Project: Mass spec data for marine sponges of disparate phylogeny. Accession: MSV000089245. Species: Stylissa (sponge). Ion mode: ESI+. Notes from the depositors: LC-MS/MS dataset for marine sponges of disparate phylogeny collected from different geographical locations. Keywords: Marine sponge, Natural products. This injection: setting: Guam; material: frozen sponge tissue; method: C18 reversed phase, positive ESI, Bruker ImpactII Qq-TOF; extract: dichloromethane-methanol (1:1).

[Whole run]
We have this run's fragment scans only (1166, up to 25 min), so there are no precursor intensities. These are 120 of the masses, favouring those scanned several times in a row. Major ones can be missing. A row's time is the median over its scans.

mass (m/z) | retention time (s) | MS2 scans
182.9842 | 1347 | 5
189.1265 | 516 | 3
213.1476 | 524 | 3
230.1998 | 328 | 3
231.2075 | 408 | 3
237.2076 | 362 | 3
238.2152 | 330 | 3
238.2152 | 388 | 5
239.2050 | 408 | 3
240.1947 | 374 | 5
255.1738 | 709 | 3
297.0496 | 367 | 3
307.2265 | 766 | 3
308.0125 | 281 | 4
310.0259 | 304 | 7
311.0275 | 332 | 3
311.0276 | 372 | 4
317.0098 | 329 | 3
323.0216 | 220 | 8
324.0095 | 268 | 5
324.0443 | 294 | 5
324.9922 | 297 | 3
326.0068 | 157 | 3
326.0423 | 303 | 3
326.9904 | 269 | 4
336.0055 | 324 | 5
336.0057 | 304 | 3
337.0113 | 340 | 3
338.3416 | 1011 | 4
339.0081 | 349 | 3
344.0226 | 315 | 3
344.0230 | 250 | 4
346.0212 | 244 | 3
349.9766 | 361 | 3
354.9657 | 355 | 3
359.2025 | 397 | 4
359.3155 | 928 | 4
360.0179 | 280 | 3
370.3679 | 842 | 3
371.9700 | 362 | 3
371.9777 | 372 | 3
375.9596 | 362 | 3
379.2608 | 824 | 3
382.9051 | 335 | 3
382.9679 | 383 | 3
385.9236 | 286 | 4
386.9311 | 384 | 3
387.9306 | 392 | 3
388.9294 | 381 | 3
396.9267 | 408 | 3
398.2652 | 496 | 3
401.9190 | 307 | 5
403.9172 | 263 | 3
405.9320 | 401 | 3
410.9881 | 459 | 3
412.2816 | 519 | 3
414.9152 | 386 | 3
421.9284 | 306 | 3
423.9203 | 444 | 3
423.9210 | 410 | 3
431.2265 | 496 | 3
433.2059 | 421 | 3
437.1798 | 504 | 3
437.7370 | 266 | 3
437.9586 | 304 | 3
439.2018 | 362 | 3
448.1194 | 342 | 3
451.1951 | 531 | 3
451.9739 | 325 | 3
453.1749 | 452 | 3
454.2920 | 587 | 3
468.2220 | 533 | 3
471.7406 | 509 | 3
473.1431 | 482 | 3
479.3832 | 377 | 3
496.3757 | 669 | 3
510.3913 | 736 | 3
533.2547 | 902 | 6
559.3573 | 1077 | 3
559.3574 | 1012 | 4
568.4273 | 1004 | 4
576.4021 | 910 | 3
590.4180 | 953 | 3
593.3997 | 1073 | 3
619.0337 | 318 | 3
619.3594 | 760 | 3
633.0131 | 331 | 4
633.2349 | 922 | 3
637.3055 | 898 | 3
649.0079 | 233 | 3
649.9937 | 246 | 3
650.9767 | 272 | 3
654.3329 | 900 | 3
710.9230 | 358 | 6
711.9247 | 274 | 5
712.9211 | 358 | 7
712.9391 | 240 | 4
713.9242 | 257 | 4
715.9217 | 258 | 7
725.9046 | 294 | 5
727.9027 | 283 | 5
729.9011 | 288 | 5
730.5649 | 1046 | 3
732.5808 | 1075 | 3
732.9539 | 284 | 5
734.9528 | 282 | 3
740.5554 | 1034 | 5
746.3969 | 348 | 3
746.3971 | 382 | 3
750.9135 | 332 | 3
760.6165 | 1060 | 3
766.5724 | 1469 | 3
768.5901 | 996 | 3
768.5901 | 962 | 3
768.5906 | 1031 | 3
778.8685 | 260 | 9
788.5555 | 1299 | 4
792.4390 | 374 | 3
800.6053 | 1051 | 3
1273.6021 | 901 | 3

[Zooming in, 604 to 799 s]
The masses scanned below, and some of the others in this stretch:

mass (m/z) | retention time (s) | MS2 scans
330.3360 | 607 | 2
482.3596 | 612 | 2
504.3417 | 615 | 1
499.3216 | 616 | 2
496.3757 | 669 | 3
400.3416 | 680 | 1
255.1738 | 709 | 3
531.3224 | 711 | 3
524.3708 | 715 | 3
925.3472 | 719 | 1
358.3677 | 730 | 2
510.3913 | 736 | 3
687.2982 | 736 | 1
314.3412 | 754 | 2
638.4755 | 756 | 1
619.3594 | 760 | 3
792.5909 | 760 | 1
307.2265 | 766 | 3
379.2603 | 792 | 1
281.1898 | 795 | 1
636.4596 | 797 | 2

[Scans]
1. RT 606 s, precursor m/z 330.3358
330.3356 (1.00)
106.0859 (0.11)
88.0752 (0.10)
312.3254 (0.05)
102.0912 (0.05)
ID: Ion formula C20H44NO2+; adduct and structure open.
Peaks:
  312.3254 = C20H42NO+ loss of H2O
  330.3356 = C20H44NO2+ (precursor)

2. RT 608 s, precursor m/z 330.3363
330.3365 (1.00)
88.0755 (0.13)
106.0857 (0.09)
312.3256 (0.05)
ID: Ion formula C20H44NO2+; adduct and structure open.
Peaks:
  312.3256 = C20H42NO+ loss of H2O
  330.3365 = C20H44NO2+ (precursor)

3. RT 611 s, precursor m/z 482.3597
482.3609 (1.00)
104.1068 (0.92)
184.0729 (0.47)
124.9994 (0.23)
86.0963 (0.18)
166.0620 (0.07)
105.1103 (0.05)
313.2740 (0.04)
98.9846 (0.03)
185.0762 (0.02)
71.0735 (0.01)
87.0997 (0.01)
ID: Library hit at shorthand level: LPC O-16:0 | C24H52NO6P | [M+H]+.
Peaks:
  86.0963 = C5H12N+
  98.9846 = H4O4P+
  104.1068 = C5H14NO+
  124.9994 = C2H6O4P+
  166.0620 = C5H13NO3P+
  184.0729 = C5H15NO4P+
  482.3609 = C24H53NO6P+ (precursor)

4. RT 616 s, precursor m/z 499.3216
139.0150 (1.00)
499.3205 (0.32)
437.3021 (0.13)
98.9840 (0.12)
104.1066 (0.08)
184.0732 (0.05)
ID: Small ions: 104.1066 C5H14NO+. Candidate ion formulas, none certain: C24H52O6PS+ 0.39. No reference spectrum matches.

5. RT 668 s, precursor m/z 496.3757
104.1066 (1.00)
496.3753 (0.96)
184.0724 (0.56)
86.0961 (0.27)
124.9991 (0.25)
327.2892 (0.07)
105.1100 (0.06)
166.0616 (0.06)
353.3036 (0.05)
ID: Probably LPC O-17:0, C25H54NO6P, as [M+H]+.
Peaks:
  86.0961 = C5H12N+
  104.1066 = C5H14NO+
  124.9991 = C2H6O4P+
  166.0616 = C5H13NO3P+
  184.0724 = C5H15NO4P+
  327.2892 = C20H39O3+
  353.3036 = C22H41O3+
  496.3753 = C25H55NO6P+ (precursor)

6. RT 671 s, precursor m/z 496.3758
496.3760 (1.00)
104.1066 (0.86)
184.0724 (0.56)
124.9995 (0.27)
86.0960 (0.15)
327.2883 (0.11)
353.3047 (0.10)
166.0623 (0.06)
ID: Probably LPC O-17:0, C25H54NO6P, as [M+H]+.
Peaks:
  86.0960 = C5H12N+
  104.1066 = C5H14NO+
  124.9995 = C2H6O4P+
  166.0623 = C5H13NO3P+
  184.0724 = C5H15NO4P+
  327.2883 = C20H39O3+
  353.3047 = C22H41O3+
  496.3760 = C25H55NO6P+ (precursor)

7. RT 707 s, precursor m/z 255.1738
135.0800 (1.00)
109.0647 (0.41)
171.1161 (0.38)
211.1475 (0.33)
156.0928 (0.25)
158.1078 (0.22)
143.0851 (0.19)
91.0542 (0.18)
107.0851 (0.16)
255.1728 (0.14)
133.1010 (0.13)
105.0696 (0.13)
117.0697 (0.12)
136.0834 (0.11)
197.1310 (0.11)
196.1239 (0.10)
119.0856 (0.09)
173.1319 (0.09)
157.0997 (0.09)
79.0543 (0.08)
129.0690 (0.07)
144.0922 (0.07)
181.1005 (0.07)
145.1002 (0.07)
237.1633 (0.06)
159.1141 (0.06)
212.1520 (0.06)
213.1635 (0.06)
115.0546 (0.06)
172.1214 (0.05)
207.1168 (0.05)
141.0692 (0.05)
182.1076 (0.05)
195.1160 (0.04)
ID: Ion formula C18H23O+; adduct and structure open.
Peaks:
  79.0543 = C6H7+ loss of C12H16O
  91.0542 = C7H7+ loss of C11H16O
  105.0696 = C8H9+ loss of C10H14O
  107.0851 = C8H11+ loss of C10H12O
  109.0647 = C7H9O+ loss of C11H14
  115.0546 = C9H7+ loss of C9H16O
  117.0697 = C9H9+ loss of C9H14O
  119.0856 = C9H11+ loss of C9H12O
  129.0690 = C10H9+ loss of C8H14O
  133.1010 = C10H13+ loss of C8H10O
  135.0800 = C9H11O+ loss of C9H12
  141.0692 = C11H9+ loss of C7H14O
  143.0851 = C11H11+ loss of C7H12O
  145.1002 = C11H13+ loss of C7H10O
  156.0928 = C12H12+•
  158.1078 = C12H14+•
  171.1161 = C13H15+ loss of C5H8O
  173.1319 = C13H17+ loss of C5H6O
  181.1005 = C14H13+ loss of C4H10O
  195.1160 = C15H15+ loss of C3H8O
  207.1168 = C16H15+
  211.1475 = C16H19+ loss of C2H4O
  213.1635 = C16H21+ loss of C2H2O
  237.1633 = C18H21+ loss of H2O
  255.1728 = C18H23O+ (precursor)

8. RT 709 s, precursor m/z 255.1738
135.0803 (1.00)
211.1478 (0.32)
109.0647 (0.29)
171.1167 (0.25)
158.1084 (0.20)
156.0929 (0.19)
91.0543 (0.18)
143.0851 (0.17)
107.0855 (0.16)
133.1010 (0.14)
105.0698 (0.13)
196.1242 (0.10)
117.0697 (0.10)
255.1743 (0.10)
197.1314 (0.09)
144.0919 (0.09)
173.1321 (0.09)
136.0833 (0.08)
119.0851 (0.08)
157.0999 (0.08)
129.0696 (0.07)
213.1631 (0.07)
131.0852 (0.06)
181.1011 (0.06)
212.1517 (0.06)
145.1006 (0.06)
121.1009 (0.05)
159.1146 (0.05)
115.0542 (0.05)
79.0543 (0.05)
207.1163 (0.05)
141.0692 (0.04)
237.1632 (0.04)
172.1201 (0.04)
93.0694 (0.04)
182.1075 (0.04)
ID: Ion formula C18H23O+; adduct and structure open.
Peaks:
  79.0543 = C6H7+ loss of C12H16O
  91.0543 = C7H7+ loss of C11H16O
  105.0698 = C8H9+ loss of C10H14O
  107.0855 = C8H11+ loss of C10H12O
  109.0647 = C7H9O+ loss of C11H14
  115.0542 = C9H7+ loss of C9H16O
  117.0697 = C9H9+ loss of C9H14O
  119.0851 = C9H11+ loss of C9H12O
  121.1009 = C9H13+ loss of C9H10O
  129.0696 = C10H9+ loss of C8H14O
  131.0852 = C10H11+ loss of C8H12O
  133.1010 = C10H13+ loss of C8H10O
  135.0803 = C9H11O+ loss of C9H12
  141.0692 = C11H9+ loss of C7H14O
  143.0851 = C11H11+ loss of C7H12O
  145.1006 = C11H13+ loss of C7H10O
  156.0929 = C12H12+•
  158.1084 = C12H14+•
  171.1167 = C13H15+ loss of C5H8O
  173.1321 = C13H17+ loss of C5H6O
  181.1011 = C14H13+ loss of C4H10O
  196.1242 = C15H16+•
  197.1314 = C15H17+ loss of C3H6O
  207.1163 = C16H15+
  211.1478 = C16H19+ loss of C2H4O
  213.1631 = C16H21+ loss of C2H2O
  237.1632 = C18H21+ loss of H2O
  255.1743 = C18H23O+ (precursor)

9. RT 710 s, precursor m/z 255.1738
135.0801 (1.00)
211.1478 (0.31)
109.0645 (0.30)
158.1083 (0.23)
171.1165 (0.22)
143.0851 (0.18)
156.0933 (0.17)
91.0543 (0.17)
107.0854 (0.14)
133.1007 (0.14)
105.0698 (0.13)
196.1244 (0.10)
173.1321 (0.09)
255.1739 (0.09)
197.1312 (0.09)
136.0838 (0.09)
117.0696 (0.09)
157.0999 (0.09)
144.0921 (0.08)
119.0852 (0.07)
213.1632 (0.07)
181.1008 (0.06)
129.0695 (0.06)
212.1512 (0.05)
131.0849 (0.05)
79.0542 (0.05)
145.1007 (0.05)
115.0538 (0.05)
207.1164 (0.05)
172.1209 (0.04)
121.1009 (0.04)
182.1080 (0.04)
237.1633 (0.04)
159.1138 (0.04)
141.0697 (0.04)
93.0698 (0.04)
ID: Ion formula C18H23O+; adduct and structure open.
Peaks:
  79.0542 = C6H7+ loss of C12H16O
  91.0543 = C7H7+ loss of C11H16O
  105.0698 = C8H9+ loss of C10H14O
  107.0854 = C8H11+ loss of C10H12O
  109.0645 = C7H9O+ loss of C11H14
  115.0538 = C9H7+ loss of C9H16O
  117.0696 = C9H9+ loss of C9H14O
  119.0852 = C9H11+ loss of C9H12O
  121.1009 = C9H13+ loss of C9H10O
  129.0695 = C10H9+ loss of C8H14O
  131.0849 = C10H11+ loss of C8H12O
  133.1007 = C10H13+ loss of C8H10O
  135.0801 = C9H11O+ loss of C9H12
  143.0851 = C11H11+ loss of C7H12O
  145.1007 = C11H13+ loss of C7H10O
  156.0933 = C12H12+•
  157.0999 = C12H13+ loss of C6H10O
  158.1083 = C12H14+•
  171.1165 = C13H15+ loss of C5H8O
  173.1321 = C13H17+ loss of C5H6O
  181.1008 = C14H13+ loss of C4H10O
  197.1312 = C15H17+ loss of C3H6O
  207.1164 = C16H15+
  211.1478 = C16H19+ loss of C2H4O
  213.1632 = C16H21+ loss of C2H2O
  237.1633 = C18H21+ loss of H2O
  255.1739 = C18H23O+ (precursor)

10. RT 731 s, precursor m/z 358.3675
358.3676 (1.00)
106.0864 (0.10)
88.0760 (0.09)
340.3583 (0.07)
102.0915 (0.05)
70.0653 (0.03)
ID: Ion formula C22H48NO2+; adduct and structure open.

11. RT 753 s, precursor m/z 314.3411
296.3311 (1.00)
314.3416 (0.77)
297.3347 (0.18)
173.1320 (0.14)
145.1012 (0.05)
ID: Ion C20H44NO+, likely [M+H]+ of C20H43NO; structure open.
Peaks:
  296.3311 = C20H42N+ loss of H2O
  314.3416 = C20H44NO+ (precursor)

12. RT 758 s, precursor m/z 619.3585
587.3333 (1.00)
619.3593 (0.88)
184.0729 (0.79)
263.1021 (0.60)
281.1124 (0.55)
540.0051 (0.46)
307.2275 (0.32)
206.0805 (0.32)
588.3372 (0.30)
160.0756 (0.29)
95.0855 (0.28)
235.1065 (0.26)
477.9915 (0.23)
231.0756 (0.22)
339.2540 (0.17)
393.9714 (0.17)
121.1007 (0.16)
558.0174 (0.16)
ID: Neutral losses: CH4O to 587.3333. Small ions: 121.1007 C9H13+, 95.0855 C7H11+. Candidate ion formulas, none certain: C33H51N2O9+ 0.16. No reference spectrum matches.

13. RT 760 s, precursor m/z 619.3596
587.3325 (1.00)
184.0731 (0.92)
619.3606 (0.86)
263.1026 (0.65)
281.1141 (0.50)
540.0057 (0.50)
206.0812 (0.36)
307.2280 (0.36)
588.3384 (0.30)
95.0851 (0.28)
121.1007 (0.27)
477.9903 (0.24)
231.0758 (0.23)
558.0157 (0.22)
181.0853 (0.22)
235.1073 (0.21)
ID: Neutral losses: CH4O to 587.3325. Small ions: 121.1007 C9H13+, 95.0851 C7H11+. Formula: undetermined. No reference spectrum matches.

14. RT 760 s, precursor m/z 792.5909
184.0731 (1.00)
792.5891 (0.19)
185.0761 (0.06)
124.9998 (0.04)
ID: Probably PC O-38:6, C46H82NO7P, as [M+H]+.
Peaks:
  124.9998 = C2H6O4P+
  184.0731 = C5H15NO4P+
  792.5891 = C46H83NO7P+ (precursor)

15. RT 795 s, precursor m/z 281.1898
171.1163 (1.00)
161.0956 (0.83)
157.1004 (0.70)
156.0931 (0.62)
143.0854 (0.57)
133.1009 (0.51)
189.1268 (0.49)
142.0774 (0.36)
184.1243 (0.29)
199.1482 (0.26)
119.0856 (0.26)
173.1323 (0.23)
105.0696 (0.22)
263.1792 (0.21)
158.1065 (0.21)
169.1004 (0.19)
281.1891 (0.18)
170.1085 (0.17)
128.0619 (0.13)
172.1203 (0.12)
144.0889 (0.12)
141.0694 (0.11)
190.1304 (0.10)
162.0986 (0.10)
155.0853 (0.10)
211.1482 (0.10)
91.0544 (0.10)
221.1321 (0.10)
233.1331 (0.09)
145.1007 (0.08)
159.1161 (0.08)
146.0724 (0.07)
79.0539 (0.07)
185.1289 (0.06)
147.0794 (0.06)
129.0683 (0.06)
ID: Ion formula C20H25O+; adduct and structure open.
Peaks:
  79.0539 = C6H7+
  91.0544 = C7H7+ loss of C13H18O
  105.0696 = C8H9+ loss of C12H16O
  119.0856 = C9H11+ loss of C11H14O
  128.0619 = C10H8+•
  133.1009 = C10H13+ loss of C10H12O
  141.0694 = C11H9+ loss of C9H16O
  142.0774 = C11H10+•
  143.0854 = C11H11+ loss of C9H14O
  145.1007 = C11H13+ loss of C9H12O
  147.0794 = C10H11O+ loss of C10H14
  155.0853 = C12H11+ loss of C8H14O
  156.0931 = C12H12+•
  157.1004 = C12H13+ loss of C8H12O
  159.1161 = C12H15+ loss of C8H10O
  161.0956 = C11H13O+ loss of C9H12
  169.1004 = C13H13+ loss of C7H12O
  170.1085 = C13H14+•
  171.1163 = C13H15+ loss of C7H10O
  173.1323 = C13H17+ loss of C7H8O
  184.1243 = C14H16+•
  189.1268 = C13H17O+ loss of C7H8
  199.1482 = C15H19+ loss of C5H6O
  211.1482 = C16H19+ loss of C4H6O
  221.1321 = C17H17+ loss of C3H8O
  263.1792 = C20H23+ loss of H2O
  281.1891 = C20H25O+ (precursor)

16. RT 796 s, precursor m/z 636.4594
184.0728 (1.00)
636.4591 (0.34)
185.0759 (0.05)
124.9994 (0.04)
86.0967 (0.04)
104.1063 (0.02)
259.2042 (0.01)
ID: PC 25:0, C33H66NO8P, [M+H]+; phosphatidylcholine by its class-specific fragments.
Peaks:
  86.0967 = C5H12N+
  124.9994 = C2H6O4P+
  184.0728 = C5H15NO4P+
  636.4591 = C33H67NO8P+ (precursor)

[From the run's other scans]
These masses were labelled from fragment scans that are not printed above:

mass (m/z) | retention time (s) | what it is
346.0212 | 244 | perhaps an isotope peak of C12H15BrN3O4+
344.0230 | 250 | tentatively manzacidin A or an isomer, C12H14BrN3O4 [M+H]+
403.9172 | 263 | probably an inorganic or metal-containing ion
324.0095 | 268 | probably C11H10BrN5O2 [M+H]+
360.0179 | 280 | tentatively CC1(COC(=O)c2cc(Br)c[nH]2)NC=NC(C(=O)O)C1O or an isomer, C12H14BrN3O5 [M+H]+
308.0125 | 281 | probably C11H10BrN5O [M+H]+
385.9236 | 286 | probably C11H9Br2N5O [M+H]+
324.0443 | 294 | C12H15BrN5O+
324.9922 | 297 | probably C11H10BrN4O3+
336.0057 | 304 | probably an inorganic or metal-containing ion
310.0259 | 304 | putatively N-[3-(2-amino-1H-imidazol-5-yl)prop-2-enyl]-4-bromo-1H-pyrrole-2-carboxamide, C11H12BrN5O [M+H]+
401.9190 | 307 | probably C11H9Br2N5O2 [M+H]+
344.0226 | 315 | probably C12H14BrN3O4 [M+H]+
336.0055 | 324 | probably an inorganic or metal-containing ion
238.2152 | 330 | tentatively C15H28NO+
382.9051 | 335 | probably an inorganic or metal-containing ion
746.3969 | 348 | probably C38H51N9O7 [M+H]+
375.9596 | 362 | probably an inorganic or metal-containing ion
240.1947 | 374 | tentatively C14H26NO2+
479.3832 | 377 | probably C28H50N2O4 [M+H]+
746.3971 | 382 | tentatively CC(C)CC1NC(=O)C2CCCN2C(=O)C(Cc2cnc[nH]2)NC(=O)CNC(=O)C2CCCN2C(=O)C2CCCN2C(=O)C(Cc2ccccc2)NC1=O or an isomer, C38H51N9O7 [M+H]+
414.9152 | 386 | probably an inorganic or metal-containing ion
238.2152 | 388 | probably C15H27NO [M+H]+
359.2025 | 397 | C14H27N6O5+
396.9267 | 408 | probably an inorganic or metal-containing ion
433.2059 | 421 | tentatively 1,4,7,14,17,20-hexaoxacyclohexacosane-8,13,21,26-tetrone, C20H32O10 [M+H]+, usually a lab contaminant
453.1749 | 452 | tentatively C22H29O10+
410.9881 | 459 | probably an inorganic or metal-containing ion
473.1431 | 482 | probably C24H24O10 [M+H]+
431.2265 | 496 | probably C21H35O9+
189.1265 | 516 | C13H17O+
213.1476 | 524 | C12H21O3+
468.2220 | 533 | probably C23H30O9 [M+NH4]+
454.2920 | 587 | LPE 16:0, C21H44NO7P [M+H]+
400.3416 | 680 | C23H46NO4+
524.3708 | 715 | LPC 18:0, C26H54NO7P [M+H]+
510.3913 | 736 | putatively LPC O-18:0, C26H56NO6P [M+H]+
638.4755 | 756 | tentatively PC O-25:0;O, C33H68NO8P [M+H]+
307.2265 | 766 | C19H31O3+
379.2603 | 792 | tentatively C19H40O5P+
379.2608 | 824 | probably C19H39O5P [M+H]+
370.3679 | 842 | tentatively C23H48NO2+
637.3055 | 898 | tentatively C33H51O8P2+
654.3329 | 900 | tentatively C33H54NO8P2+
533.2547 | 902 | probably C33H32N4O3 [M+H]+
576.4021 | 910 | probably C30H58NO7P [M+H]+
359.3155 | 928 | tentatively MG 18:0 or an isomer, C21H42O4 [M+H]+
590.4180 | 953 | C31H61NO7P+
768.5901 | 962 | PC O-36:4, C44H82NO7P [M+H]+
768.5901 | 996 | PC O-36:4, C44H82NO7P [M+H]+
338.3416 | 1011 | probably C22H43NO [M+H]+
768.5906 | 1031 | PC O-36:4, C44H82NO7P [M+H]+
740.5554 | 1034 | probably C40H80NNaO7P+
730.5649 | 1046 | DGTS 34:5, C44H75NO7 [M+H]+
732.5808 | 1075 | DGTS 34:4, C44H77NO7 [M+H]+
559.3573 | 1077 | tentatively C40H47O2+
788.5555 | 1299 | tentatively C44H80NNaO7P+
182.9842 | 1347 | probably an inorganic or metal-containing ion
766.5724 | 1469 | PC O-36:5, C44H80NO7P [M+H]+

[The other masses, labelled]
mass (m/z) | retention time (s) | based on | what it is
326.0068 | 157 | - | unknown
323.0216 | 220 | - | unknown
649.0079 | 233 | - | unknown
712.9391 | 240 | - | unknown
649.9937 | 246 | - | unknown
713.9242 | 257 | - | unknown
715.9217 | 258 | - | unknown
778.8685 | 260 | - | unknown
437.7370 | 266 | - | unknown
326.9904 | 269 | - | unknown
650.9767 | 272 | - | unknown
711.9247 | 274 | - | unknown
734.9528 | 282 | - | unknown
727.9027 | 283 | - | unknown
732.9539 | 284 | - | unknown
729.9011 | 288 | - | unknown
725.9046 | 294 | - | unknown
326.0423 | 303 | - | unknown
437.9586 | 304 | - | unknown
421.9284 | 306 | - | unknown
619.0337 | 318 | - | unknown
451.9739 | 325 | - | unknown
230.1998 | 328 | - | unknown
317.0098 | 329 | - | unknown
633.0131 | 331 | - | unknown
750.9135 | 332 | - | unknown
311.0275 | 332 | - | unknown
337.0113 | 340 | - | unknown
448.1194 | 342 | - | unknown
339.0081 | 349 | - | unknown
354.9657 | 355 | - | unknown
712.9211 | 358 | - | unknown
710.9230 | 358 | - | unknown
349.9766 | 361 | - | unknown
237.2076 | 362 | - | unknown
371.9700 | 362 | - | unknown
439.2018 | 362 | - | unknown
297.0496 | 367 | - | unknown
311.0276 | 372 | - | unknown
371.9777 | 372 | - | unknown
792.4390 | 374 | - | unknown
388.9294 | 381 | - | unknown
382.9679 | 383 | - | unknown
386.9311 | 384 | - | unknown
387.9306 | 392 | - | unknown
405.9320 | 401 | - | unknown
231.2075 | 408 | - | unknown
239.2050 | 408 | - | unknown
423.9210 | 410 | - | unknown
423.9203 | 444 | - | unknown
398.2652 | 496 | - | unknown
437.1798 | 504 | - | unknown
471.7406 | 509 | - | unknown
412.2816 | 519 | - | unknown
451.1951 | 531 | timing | probably [M+H]+ of the molecule that gives 468.2220 (C23H30O9)
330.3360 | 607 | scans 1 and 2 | C20H44NO2+
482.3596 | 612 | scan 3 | putatively LPC O-16:0, C24H52NO6P [M+H]+
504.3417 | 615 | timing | probably [M+Na]+ of the molecule that gives 482.3596 (putatively LPC O-16:0)
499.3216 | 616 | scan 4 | unknown
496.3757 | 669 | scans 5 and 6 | likely LPC O-17:0, C25H54NO6P [M+H]+
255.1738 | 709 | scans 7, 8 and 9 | C18H23O+
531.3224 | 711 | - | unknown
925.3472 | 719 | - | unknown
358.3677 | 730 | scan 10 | C22H48NO2+
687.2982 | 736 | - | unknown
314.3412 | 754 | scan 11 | probably C20H43NO [M+H]+
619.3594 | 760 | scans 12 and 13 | unknown
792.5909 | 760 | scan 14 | likely PC O-38:6, C46H82NO7P [M+H]+
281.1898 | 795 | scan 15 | C20H25O+
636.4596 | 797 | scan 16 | PC 25:0, C33H66NO8P [M+H]+
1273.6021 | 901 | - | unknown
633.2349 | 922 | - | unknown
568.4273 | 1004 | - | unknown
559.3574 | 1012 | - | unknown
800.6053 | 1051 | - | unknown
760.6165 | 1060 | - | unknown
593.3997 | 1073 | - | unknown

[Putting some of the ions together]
- At 533 s, 2 masses probably come from one molecule, C23H30O9: 468.2220 [M+NH4]+ and 451.1951 [M+H]+.
- At 612 s, 2 masses probably come from one molecule, putatively LPC O-16:0 (C24H52NO6P): 482.3596 [M+H]+ and 504.3417 [M+Na]+.